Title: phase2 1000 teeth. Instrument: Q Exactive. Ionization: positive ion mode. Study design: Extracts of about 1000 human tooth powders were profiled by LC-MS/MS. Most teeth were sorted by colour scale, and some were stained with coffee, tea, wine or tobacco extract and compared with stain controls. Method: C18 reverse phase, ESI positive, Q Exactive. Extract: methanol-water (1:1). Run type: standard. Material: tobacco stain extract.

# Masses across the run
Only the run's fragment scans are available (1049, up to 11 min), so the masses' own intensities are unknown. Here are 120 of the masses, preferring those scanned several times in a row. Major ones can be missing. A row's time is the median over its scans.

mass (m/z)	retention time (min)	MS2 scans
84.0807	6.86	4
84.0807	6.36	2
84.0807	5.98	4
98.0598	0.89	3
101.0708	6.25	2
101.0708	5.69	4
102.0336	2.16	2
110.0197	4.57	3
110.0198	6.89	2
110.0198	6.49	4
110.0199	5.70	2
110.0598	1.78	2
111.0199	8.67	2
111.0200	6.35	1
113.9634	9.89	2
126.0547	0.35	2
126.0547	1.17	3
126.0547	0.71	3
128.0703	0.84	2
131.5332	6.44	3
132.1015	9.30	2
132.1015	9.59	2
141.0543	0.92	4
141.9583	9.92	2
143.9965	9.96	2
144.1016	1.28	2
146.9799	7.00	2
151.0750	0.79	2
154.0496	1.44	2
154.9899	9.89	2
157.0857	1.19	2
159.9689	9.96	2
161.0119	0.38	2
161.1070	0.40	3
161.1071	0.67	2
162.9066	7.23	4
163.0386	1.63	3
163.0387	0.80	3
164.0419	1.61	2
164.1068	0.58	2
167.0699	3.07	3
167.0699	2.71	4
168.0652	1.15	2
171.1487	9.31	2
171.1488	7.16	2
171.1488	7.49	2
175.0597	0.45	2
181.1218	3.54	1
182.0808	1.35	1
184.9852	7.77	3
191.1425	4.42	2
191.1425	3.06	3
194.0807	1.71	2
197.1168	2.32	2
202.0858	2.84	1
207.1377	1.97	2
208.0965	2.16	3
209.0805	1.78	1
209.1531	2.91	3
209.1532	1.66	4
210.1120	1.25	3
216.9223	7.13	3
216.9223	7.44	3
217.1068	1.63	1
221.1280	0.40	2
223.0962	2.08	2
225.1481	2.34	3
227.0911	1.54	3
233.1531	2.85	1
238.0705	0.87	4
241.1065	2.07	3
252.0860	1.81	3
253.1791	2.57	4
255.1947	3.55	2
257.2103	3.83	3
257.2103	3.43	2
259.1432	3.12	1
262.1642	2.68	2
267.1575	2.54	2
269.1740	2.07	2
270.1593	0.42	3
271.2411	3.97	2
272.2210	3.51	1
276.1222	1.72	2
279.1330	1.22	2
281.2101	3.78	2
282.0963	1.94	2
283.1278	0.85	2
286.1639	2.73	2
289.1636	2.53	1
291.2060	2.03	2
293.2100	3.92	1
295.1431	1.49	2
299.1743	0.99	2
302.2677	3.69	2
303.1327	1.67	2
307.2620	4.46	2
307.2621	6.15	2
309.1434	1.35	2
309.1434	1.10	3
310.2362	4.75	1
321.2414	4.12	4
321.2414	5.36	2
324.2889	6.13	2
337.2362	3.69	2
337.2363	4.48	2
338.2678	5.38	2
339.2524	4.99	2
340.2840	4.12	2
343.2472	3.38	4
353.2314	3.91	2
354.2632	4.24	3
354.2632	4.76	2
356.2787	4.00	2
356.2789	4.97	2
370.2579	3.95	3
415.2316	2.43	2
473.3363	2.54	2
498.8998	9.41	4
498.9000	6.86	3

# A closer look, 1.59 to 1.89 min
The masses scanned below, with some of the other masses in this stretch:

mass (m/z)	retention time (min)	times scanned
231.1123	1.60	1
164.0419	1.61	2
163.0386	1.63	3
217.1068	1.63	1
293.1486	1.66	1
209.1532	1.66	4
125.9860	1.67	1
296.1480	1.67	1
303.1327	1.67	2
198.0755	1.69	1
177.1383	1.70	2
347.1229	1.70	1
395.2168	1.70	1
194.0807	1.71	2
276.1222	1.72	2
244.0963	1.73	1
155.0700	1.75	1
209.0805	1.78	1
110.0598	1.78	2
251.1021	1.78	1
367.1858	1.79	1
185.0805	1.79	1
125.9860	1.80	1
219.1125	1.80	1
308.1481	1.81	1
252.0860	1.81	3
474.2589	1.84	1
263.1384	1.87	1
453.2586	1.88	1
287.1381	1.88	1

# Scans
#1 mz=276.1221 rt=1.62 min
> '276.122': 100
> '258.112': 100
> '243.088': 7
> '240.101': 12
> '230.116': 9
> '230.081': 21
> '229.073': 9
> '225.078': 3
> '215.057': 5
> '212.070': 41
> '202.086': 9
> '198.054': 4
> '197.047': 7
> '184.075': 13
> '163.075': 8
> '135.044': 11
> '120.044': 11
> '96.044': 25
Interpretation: Likely formula C15H17NO4 ([M+H]+, ion C15H18NO4+). (p = 0.91).
Annotated peaks: 96.044 C5H6NO+; 120.044 C7H6NO+; 135.044 C8H7O2+; 163.075 C10H11O2+; 184.075 C12H10NO+ loss of C3H8O3; 202.086 C12H12NO2+ loss of C3H6O2; 212.070 C13H10NO2+; 230.081 C13H12NO3+ loss of C2H6O; 230.116 C14H16NO2+ loss of CH2O2; 240.101 C15H14NO2+ loss of 2 H2O; 258.112 C15H16NO3+ loss of H2O; 276.122 precursor

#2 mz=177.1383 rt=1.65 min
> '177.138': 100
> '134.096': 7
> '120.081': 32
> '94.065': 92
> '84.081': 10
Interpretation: Composition C11H17N2+; not identified further. (p = 1.00).
Ranked candidates: N-Methylnicotinium, CN1CCCC1c1ccc[n+](C)c1 as [M]+ 0.20; Methylnicotine, Cc1ccc(C2CCCN2C)cn1 as [M+H]+ 0.06; not listed 0.74
Annotated peaks: 84.081 C5H10N+ loss of C6H7N; 94.065 C6H8N+ loss of C5H9N; 120.081 C8H10N+ loss of C3H7N; 134.096 C9H12N+ loss of C2H5N; 177.138 precursor

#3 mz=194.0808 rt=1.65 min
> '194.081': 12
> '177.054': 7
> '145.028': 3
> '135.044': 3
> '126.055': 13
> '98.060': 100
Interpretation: [M+H]+ of C10H11NO3; best candidate, uncertain: 1-[2-(furan-2-yl)-2-oxoethyl]pyrrolidin-2-one, O=C(CN1CCCC1=O)c1ccco1. (p = 0.63).
Ranked candidates for C10H11NO3 [M+H]+: 1-[2-(furan-2-yl)-2-oxoethyl]pyrrolidin-2-one, O=C(CN1CCCC1=O)c1ccco1 0.63; not listed 0.37
Annotated peaks: 98.060 C5H8NO+ loss of C5H4O2; 126.055 C6H8NO2+ loss of C4H4O; 177.054 C10H9O3+ loss of NH3; 194.081 precursor

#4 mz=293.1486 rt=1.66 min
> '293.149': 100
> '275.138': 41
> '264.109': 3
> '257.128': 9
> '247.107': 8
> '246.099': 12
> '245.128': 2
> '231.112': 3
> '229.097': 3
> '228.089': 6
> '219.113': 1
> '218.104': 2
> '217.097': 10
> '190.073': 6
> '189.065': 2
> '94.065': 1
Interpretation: Likely formula C15H20N2O4 ([M+H]+, ion C15H21N2O4+). (p = 0.97).
Annotated peaks: 190.073 C10H10N2O2+•; 217.097 C12H13N2O2+ loss of C3H8O2; 228.089 C13H12N2O2+•; 229.097 C13H13N2O2+; 231.112 C13H15N2O2+ loss of C2H6O2; 245.128 C14H17N2O2+ loss of CH4O2; 246.099 C13H14N2O3+•; 247.107 C13H15N2O3+ loss of C2H6O; 257.128 C15H17N2O2+ loss of 2 H2O; 275.138 C15H19N2O3+ loss of H2O; 293.149 precursor

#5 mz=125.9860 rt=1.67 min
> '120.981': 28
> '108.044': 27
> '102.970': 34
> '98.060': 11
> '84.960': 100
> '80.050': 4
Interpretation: Likely calcium adduct ion: CaC3H4NO2+. (p = 0.65)

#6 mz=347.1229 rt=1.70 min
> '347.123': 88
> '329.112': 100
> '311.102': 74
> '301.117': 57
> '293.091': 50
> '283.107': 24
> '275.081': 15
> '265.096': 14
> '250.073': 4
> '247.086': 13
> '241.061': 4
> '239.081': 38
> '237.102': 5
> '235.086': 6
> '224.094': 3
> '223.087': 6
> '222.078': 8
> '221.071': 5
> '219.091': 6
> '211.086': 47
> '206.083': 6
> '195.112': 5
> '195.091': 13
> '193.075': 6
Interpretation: Likely formula C17H18N2O6 ([M+H]+, ion C17H19N2O6+). (p = 0.97). Class: Harmala alkaloids.
Ranked candidates for C17H18N2O6 [M+H]+: O=C(O)c1cc2c([nH]c3ccccc32)c(C(O)CC(O)C(O)CO)n1 (in silico) 0.13; O=C(O)C(O)CC(O)C(O)C(O)c1nccc2c1[nH]c1ccccc12 (in silico) 0.04; not listed 0.83
Annotated peaks: 193.075 C13H9N2+; 195.091 C13H11N2+; 195.112 C10H15N2O2+; 211.086 C13H11N2O+; 219.091 C15H11N2+; 221.071 C14H9N2O+; 223.087 C14H11N2O+; 235.086 C15H11N2O+; 237.102 C15H13N2O+; 239.081 C14H11N2O2+; 241.061 C13H9N2O3+; 247.086 C16H11N2O+; 265.096 C16H13N2O2+; 275.081 C17H11N2O2+; 283.107 C16H15N2O3+ loss of CH2O2 + H2O; 293.091 C17H13N2O3+ loss of 3 H2O; 301.117 C16H17N2O4+ loss of CH2O2; 311.102 C17H15N2O4+ loss of 2 H2O; 329.112 C17H17N2O5+ loss of H2O; 347.123 precursor

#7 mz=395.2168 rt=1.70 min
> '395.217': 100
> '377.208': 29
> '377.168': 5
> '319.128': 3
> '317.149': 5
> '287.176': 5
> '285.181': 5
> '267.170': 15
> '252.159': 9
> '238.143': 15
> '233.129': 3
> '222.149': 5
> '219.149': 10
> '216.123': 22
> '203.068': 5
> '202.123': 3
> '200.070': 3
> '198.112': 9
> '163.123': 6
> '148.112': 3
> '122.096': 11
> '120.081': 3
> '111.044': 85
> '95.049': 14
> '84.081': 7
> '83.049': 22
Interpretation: Likely formula C20H30N2O6 ([M+H]+, ion C20H31N2O6+). (p = 0.86).
Annotated peaks: 83.049 C5H7O+; 84.081 C5H10N+; 95.049 C6H7O+; 111.044 C6H7O2+; 122.096 C8H12N+; 163.123 C10H15N2+; 198.112 C10H16NO3+; 216.123 C10H18NO4+; 219.149 C13H19N2O+; 222.149 C13H20NO2+; 238.143 C13H20NO3+; 252.159 C14H22NO3+; 267.170 C14H23N2O3+; 285.181 C14H25N2O4+; 287.176 C17H23N2O2+; 317.149 C17H21N2O4+; 395.217 precursor

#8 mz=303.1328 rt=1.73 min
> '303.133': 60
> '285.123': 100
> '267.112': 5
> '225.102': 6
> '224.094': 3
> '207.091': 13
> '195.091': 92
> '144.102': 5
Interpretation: [M+H]+ of C16H18N2O4; best candidate, uncertain: Aspergillspin B, OCC(O)C(O)CC(O)c1nccc2c1[nH]c1ccccc12. (p = 0.62). Class: Harmala alkaloids.
Ranked candidates for C16H18N2O4 [M+H]+: Aspergillspin B, OCC(O)C(O)CC(O)c1nccc2c1[nH]c1ccccc12 0.62; not listed 0.38
Annotated peaks: 144.102 C7H14NO2+; 195.091 C13H11N2+; 207.091 C14H11N2+; 225.102 C14H13N2O+ loss of C2H6O3; 267.112 C16H15N2O2+ loss of 2 H2O; 285.123 C16H17N2O3+ loss of H2O; 303.133 precursor

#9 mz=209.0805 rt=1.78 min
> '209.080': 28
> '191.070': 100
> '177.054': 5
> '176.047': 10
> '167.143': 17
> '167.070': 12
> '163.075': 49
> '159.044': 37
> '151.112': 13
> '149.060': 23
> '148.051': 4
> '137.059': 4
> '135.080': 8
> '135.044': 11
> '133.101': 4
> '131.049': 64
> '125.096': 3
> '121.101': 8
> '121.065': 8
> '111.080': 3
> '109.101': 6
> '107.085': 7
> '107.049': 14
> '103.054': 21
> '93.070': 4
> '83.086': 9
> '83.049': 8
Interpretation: Likely formula C11H12O4 ([M+H]+, ion C11H13O4+). (p = 0.87).
Annotated peaks: 83.049 C5H7O+; 103.054 C8H7+; 107.049 C7H7O+; 107.085 C8H11+; 109.101 C8H13+ loss of C3O4; 121.065 C8H9O+ loss of C3H4O3; 121.101 C9H13+ loss of C2O4; 131.049 C9H7O+ loss of C2H6O3; 135.044 C8H7O2+ loss of C3H6O2; 135.080 C9H11O+ loss of C2H2O3; 137.059 C8H9O2+ loss of C3H4O2; 149.060 C9H9O2+ loss of C2H4O2; 159.044 C10H7O2+; 163.075 C10H11O2+ loss of CH2O2; 167.070 C9H11O3+ loss of C2H2O; 176.047 C10H8O3+•; 177.054 C10H9O3+ loss of CH4O; 191.070 C11H11O3+ loss of H2O; 209.080 precursor

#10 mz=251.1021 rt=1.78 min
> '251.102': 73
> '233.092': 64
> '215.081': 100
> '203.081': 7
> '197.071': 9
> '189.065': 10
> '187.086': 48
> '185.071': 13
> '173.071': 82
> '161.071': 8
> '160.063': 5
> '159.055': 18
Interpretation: Likely formula C12H14N2O4 ([M+H]+, ion C12H15N2O4+). (p = 0.99).
Ranked candidates for C12H14N2O4 [M+H]+: 2-(furan-2-yl)-5-(2S,3S,4-trihydroxybutyl)pyrazine, OCC(O)C(O)Cc1cnc(-c2ccco2)cn1 0.18; 2-(furan-2-yl)-6-(2S,3S,4-trihydroxybutyl)pyrazine, OCC(O)C(O)Cc1cncc(-c2ccco2)n1 0.12; OCC(O)C(O)C(O)c1cnc2ccccc2n1 0.05; not listed 0.65
Annotated peaks: 159.055 C9H7N2O+ loss of C3H8O3; 161.071 C9H9N2O+ loss of C3H6O3; 173.071 C10H9N2O+ loss of C2H6O3; 185.071 C11H9N2O+; 187.086 C11H11N2O+ loss of CH2O2 + H2O; 189.065 C10H9N2O2+ loss of C2H6O2; 197.071 C12H9N2O+ loss of 3 H2O; 203.081 C11H11N2O2+ loss of CH4O2; 215.081 C12H11N2O2+ loss of 2 H2O; 233.092 C12H13N2O3+ loss of H2O; 251.102 precursor

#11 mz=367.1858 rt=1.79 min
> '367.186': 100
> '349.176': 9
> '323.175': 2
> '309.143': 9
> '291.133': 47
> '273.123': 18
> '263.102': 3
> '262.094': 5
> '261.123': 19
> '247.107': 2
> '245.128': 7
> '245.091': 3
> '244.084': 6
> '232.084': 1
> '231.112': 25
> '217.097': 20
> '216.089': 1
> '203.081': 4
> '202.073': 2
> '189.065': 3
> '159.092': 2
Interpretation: Best ion formula, uncertain: C18H27N2O6+. (p = 0.53).
Annotated peaks: 189.065 C10H9N2O2+; 203.081 C11H11N2O2+; 217.097 C12H13N2O2+; 231.112 C13H15N2O2+; 245.128 C14H17N2O2+; 261.123 C14H17N2O3+; 262.094 C13H14N2O4+•; 263.102 C13H15N2O4+; 273.123 C15H17N2O3+; 291.133 C15H19N2O4+ loss of C3H8O2; 309.143 C15H21N2O5+ loss of C3H6O; 349.176 C18H25N2O5+ loss of H2O; 367.186 precursor

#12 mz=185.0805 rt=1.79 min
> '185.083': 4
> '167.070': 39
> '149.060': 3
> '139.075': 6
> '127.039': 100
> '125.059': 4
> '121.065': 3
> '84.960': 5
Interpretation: Likely formula C9H12O4 ([M+H]+, ion C9H13O4+). (p = 0.84).
Annotated peaks: 127.039 C6H7O3+ loss of C3H6O; 139.075 C8H11O2+ loss of CH2O2; 167.070 C9H11O3+ loss of H2O

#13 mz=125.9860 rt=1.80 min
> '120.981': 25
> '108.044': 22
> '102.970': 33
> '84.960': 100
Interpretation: Likely calcium adduct ion: CaC3H4NO2+. (p = 0.65)

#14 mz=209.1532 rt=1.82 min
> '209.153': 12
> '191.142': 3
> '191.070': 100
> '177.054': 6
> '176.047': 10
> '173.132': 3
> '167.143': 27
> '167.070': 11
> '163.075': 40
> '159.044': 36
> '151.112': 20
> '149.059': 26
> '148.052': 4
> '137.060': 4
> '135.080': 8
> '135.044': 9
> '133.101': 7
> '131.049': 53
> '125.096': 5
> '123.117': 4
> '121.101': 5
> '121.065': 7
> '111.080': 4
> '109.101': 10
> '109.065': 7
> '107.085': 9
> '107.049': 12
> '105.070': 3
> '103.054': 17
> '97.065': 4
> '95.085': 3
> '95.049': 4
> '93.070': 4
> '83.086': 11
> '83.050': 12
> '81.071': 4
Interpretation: Likely formula C13H20O2 ([M+H]+, ion C13H21O2+). Much of the strong signal is not assigned to this ion.

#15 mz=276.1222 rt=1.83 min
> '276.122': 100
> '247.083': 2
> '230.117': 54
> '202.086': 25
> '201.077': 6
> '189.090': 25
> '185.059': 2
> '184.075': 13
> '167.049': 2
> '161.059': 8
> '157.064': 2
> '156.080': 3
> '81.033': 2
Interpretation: Likely formula C15H17NO4 ([M+H]+, ion C15H18NO4+). (p = 0.92).
Annotated peaks: 156.080 C11H10N+; 161.059 C10H9O2+; 184.075 C12H10NO+ loss of C3H8O3; 189.090 C12H13O2+ loss of C3H5NO2; 201.077 C12H11NO2+•; 202.086 C12H12NO2+ loss of C3H6O2; 230.117 C14H16NO2+ loss of CH2O2; 276.122 precursor

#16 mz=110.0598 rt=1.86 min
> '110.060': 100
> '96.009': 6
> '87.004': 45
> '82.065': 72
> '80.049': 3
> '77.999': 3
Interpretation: Tentatively Cn1cccc1C=O or a related isomer (C6H7NO, [M+H]+). (p = 0.51).
Ranked candidates for C6H7NO [M+H]+: Cn1cccc1C=O 0.20; not listed 0.80
Annotated peaks: 80.049 C5H6N+ loss of CH2O; 82.065 C5H8N+ loss of CO; 110.060 precursor

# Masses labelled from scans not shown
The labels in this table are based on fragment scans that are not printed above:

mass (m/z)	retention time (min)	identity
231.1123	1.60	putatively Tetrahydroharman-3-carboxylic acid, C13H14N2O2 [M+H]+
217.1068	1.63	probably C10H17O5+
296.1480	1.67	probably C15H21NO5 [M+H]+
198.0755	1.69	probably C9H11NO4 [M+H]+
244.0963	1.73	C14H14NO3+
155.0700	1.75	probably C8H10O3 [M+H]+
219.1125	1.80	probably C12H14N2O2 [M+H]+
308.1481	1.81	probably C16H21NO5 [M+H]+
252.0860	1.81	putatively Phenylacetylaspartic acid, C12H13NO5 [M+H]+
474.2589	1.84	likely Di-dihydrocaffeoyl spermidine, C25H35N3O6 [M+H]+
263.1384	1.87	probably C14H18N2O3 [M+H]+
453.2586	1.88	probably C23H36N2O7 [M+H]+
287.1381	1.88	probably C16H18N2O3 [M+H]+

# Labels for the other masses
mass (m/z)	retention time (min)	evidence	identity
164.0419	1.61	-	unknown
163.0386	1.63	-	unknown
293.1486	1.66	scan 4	probably C15H20N2O4 [M+H]+
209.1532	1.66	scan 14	probably C13H20O2 [M+H]+ (the spectrum may be mixed)
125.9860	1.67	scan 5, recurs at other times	probably a calcium adduct ion (perhaps background, or a peak's tail)
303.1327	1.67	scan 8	tentatively Aspergillspin B, C16H18N2O4 [M+H]+
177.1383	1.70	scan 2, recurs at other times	C11H17N2+ (perhaps background, or a peak's tail)
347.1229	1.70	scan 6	probably C17H18N2O6 [M+H]+
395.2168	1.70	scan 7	probably C20H30N2O6 [M+H]+
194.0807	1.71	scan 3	tentatively 1-[2-(furan-2-yl)-2-oxoethyl]pyrrolidin-2-one, C10H11NO3 [M+H]+
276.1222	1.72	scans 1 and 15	probably C15H17NO4 [M+H]+
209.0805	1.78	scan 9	probably C11H12O4 [M+H]+
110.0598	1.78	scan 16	tentatively Cn1cccc1C=O or an isomer, C6H7NO [M+H]+
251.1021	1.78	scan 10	probably C12H14N2O4 [M+H]+
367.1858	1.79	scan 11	tentatively C18H27N2O6+
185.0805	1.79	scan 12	probably C9H12O4 [M+H]+
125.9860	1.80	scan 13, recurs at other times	probably a calcium adduct ion (perhaps background, or a peak's tail)